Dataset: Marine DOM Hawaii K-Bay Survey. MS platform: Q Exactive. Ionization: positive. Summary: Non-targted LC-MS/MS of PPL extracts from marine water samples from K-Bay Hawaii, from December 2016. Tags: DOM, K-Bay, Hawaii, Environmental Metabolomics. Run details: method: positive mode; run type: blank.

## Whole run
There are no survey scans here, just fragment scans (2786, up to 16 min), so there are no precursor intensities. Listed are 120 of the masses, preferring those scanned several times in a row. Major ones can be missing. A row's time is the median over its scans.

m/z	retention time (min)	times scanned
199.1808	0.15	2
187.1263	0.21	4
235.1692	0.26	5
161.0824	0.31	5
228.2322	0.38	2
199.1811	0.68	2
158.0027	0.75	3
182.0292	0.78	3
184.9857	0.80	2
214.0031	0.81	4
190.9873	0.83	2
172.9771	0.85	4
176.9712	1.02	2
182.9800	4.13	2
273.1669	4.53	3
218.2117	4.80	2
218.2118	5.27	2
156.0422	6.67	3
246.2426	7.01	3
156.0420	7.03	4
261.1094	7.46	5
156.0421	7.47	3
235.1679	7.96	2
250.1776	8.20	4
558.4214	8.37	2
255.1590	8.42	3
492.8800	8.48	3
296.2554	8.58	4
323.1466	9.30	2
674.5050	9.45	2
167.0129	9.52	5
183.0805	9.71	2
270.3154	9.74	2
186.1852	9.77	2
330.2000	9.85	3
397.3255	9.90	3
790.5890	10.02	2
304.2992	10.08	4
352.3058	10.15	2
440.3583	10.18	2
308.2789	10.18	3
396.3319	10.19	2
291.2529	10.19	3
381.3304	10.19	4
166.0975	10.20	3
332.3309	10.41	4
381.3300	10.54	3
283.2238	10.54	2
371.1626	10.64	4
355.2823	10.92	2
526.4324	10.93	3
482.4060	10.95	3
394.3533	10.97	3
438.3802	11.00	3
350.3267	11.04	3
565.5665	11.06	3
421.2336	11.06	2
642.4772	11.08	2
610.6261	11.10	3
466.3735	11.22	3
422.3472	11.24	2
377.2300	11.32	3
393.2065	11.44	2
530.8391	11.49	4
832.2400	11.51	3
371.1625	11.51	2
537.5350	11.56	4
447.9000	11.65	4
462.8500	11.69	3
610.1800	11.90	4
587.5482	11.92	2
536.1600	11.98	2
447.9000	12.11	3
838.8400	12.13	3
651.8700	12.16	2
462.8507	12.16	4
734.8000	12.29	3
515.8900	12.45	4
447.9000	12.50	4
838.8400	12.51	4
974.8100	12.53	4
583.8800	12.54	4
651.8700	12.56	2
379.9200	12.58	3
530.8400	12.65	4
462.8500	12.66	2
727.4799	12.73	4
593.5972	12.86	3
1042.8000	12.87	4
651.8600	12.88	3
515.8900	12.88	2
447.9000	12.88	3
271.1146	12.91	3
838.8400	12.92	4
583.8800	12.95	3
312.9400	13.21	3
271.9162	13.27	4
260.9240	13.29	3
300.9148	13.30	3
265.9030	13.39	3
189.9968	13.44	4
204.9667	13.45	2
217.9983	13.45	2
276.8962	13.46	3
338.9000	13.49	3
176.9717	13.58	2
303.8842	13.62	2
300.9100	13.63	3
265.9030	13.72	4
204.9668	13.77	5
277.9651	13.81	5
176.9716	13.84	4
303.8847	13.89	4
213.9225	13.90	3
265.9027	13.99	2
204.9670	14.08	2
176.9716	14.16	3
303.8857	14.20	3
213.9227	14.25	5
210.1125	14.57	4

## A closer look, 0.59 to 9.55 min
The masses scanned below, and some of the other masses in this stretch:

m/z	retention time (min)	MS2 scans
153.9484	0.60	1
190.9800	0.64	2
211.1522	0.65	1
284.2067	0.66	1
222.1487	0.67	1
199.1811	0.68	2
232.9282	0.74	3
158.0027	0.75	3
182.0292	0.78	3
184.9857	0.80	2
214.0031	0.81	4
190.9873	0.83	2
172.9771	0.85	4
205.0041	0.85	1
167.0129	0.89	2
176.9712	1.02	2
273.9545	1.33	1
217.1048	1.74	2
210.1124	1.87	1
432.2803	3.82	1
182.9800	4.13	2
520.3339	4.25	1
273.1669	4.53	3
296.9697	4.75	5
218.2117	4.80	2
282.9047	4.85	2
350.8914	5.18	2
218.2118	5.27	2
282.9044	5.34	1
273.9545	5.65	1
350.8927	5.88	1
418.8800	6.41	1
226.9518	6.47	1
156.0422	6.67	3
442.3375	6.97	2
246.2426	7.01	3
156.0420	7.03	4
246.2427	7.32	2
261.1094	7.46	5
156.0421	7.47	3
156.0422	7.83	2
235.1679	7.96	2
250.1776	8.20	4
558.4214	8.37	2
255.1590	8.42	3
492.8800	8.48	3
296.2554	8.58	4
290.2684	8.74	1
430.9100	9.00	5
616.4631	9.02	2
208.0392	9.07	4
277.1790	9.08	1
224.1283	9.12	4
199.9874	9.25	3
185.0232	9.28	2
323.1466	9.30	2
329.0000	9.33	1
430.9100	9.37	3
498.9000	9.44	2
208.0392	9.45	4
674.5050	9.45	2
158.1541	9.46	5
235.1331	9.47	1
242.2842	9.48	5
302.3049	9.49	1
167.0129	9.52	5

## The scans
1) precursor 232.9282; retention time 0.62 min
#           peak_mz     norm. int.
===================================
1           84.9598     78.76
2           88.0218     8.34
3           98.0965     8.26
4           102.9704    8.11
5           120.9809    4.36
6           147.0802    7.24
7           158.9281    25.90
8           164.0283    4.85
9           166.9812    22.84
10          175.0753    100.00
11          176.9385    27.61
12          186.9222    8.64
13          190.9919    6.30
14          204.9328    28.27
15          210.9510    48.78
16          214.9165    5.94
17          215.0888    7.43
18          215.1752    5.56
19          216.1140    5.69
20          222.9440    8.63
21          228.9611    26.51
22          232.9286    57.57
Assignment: Reads as inorganic or metal-containing ion.

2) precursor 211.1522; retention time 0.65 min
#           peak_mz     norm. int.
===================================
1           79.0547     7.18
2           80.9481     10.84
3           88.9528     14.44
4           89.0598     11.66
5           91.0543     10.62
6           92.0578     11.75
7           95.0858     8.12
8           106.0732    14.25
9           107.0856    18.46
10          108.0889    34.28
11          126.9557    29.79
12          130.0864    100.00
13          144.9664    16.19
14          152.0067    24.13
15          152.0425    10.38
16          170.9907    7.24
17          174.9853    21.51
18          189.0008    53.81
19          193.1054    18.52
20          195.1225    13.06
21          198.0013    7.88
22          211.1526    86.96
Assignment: The ion is C12H20NO2+. What was isolated is the M+1 isotope of that ion.

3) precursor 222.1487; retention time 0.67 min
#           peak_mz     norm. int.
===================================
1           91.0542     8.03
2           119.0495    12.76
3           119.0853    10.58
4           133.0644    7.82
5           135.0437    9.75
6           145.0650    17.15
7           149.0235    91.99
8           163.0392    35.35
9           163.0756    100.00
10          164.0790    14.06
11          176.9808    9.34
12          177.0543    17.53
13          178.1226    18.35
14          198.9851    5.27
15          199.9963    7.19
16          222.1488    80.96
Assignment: The ion is C13H20NO2+.

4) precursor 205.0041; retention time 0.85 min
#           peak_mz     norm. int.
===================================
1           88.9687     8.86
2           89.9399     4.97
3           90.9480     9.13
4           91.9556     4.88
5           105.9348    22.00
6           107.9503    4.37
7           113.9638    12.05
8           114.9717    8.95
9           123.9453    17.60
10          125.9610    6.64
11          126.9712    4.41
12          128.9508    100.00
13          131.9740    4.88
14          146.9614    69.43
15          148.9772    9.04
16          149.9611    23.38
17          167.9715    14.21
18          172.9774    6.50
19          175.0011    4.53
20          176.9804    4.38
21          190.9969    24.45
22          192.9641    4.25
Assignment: Reads as inorganic or metal-containing ion.

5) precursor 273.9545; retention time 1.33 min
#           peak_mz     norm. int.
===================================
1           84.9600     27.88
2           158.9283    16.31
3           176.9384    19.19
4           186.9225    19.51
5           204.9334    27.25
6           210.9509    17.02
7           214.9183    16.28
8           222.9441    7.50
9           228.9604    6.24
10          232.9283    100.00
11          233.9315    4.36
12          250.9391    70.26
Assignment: Reads as inorganic or metal-containing ion.

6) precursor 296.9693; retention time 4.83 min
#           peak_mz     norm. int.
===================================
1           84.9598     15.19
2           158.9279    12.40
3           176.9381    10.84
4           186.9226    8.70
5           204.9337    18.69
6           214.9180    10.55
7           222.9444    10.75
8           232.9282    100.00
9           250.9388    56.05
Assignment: Reads as inorganic or metal-containing ion.

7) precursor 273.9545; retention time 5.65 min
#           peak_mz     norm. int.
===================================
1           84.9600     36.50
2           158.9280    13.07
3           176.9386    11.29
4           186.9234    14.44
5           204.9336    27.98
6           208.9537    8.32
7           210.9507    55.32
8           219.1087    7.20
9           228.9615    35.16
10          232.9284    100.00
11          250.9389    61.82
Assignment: Reads as inorganic or metal-containing ion.

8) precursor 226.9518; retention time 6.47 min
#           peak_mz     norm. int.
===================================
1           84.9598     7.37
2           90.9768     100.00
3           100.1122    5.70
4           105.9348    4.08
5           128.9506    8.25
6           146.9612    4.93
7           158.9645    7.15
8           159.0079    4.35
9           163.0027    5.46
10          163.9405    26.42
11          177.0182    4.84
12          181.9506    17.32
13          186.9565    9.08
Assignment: Reads as salt cluster ion.

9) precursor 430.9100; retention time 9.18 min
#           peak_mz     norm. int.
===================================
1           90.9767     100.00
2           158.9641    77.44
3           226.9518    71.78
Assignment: Reads as salt cluster ion.

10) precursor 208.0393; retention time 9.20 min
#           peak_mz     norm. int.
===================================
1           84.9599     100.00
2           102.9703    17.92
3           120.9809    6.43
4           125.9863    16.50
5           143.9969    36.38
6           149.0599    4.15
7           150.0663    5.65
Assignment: Probably not a sample metabolite as such: calcium adduct ion, CaC7H10N3O2+.

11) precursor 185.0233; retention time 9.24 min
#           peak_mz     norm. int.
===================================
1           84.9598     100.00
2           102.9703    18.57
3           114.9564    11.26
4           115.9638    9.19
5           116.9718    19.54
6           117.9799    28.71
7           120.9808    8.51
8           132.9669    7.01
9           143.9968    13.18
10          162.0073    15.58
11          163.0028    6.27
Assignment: Reads as inorganic or metal-containing ion.

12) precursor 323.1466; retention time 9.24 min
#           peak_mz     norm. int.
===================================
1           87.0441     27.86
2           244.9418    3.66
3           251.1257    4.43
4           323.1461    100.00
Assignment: Ion formula probably C15H24NaO6+.
Peak formulas, by exact mass:
87.0441 C4H7O2+
251.1257 C12H20NaO4+ loss of C3H4O2
323.1461 precursor

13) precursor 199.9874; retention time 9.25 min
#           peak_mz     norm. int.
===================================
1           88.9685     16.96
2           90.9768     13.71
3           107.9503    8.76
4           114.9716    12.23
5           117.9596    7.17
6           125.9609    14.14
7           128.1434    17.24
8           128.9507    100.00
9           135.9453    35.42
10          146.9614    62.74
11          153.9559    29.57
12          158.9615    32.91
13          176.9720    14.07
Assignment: Reads as inorganic or metal-containing ion.

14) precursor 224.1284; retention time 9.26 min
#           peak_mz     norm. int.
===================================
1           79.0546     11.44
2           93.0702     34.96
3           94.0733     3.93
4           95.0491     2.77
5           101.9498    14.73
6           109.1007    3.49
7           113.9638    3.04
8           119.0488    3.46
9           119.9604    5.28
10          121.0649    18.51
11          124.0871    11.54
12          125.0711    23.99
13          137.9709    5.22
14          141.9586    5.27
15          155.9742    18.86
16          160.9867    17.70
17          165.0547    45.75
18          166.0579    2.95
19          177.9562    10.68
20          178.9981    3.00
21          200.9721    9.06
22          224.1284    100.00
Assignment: The ion is C12H18NO3+.

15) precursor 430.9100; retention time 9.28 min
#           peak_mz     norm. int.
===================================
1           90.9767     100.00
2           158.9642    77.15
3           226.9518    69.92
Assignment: Reads as salt cluster ion.

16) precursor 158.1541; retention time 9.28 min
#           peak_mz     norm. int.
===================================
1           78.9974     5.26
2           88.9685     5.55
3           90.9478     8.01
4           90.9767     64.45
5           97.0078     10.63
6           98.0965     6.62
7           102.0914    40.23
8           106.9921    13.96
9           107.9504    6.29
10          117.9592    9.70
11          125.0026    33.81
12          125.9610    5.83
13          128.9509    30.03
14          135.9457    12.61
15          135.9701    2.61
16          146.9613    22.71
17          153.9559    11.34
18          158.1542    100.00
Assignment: C9H20NO+; most likely C9H19NO as [M+H]+. No structure assigned. Much of the strong signal is not assigned to this ion.

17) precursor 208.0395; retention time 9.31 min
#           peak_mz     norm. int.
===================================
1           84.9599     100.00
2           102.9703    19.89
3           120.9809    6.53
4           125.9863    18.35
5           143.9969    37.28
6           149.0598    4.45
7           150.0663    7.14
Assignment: Probably not a sample metabolite as such: calcium adduct ion, CaC7H10N3O2+.

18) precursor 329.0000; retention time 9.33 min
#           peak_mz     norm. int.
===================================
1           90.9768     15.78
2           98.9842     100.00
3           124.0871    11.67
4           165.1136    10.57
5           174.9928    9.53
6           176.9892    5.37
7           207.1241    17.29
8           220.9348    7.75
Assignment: No formula scored well. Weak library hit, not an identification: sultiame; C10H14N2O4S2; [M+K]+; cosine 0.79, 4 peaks.

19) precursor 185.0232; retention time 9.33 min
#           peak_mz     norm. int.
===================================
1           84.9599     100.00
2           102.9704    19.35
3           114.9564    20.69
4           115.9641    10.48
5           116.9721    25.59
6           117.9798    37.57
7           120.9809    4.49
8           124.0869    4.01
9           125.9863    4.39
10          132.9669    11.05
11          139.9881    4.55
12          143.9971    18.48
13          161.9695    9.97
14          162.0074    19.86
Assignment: Reads as inorganic or metal-containing ion.

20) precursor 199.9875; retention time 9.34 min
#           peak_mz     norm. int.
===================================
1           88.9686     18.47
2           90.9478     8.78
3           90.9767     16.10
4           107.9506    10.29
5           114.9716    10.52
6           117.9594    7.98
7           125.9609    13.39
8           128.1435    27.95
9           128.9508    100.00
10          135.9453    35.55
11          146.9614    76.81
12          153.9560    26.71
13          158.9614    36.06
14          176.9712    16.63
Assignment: Reads as inorganic or metal-containing ion.

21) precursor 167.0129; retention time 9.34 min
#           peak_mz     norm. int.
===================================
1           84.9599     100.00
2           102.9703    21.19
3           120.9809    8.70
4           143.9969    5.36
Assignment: Reads as inorganic or metal-containing ion.

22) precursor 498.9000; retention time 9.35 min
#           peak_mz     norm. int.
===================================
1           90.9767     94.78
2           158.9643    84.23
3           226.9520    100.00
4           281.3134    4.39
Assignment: Reads as salt cluster ion.

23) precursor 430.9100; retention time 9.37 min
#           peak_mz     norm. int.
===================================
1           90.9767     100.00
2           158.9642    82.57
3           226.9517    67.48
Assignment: Reads as salt cluster ion.

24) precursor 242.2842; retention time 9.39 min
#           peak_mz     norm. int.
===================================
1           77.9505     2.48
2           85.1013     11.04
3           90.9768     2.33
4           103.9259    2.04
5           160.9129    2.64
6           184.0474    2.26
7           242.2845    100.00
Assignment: The ion is C16H36N+.

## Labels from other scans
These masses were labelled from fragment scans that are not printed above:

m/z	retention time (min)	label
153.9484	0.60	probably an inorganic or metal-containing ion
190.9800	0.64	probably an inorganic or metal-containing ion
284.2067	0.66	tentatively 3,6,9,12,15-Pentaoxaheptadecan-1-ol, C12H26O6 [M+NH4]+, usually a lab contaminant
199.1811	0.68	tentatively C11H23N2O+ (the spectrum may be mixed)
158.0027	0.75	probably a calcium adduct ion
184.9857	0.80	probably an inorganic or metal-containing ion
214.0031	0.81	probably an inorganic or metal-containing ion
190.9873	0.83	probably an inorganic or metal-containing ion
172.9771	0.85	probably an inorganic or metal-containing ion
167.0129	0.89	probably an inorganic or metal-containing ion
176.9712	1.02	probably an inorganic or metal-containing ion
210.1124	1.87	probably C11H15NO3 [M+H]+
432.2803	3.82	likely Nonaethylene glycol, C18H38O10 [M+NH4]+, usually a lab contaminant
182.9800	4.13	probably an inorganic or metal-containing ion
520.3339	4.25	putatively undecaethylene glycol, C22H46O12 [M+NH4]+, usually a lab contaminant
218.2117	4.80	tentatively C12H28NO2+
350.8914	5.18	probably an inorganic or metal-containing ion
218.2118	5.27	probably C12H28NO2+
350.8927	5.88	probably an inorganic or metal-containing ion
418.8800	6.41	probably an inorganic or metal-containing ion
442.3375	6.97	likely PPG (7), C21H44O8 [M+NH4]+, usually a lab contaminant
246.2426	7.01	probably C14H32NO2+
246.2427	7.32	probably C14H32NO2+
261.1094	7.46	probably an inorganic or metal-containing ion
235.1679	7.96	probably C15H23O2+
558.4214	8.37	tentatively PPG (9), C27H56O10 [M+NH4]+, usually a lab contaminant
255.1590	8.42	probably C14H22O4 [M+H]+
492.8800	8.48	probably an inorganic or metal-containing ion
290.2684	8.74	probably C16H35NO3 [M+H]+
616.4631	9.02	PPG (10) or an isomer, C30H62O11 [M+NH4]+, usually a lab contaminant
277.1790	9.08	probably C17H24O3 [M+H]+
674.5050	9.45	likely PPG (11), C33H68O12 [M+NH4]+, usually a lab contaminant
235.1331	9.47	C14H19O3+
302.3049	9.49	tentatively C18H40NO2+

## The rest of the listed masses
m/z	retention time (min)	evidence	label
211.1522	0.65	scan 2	perhaps an isotope peak of C12H20NO2+
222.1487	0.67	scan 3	probably C13H20NO2+
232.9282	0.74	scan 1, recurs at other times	probably an inorganic or metal-containing ion (perhaps background, or a peak's tail)
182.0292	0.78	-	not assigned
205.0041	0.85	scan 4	probably an inorganic or metal-containing ion
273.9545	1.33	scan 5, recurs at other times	probably an inorganic or metal-containing ion (perhaps background, or a peak's tail)
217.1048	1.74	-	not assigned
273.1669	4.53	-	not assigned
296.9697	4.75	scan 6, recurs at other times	probably an inorganic or metal-containing ion (perhaps background, or a peak's tail)
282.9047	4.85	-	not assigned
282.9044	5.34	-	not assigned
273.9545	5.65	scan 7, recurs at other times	probably an inorganic or metal-containing ion (perhaps background, or a peak's tail)
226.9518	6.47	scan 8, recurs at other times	probably a salt cluster ion (perhaps background, or a peak's tail)
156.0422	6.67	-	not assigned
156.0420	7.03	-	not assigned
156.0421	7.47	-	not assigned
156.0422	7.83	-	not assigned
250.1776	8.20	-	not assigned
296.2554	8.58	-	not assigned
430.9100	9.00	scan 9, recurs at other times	probably a salt cluster ion (perhaps background, or a peak's tail)
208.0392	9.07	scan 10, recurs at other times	probably a calcium adduct ion (perhaps background, or a peak's tail)
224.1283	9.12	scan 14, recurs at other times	probably C12H18NO3+ (perhaps background, or a peak's tail)
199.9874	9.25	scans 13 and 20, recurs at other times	probably an inorganic or metal-containing ion (perhaps background, or a peak's tail)
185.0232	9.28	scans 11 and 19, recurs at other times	probably an inorganic or metal-containing ion (perhaps background, or a peak's tail)
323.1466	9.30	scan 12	tentatively C15H24NaO6+
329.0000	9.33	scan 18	not assigned
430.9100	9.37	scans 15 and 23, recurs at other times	probably a salt cluster ion (perhaps background, or a peak's tail)
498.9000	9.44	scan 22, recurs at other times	probably a salt cluster ion (perhaps background, or a peak's tail)
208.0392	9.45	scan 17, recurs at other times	probably a calcium adduct ion (perhaps background, or a peak's tail)
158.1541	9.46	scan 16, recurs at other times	probably C9H19NO [M+H]+ (the spectrum may be mixed) (perhaps background, or a peak's tail)
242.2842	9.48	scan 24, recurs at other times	probably C16H36N+ (perhaps background, or a peak's tail)
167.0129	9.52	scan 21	probably an inorganic or metal-containing ion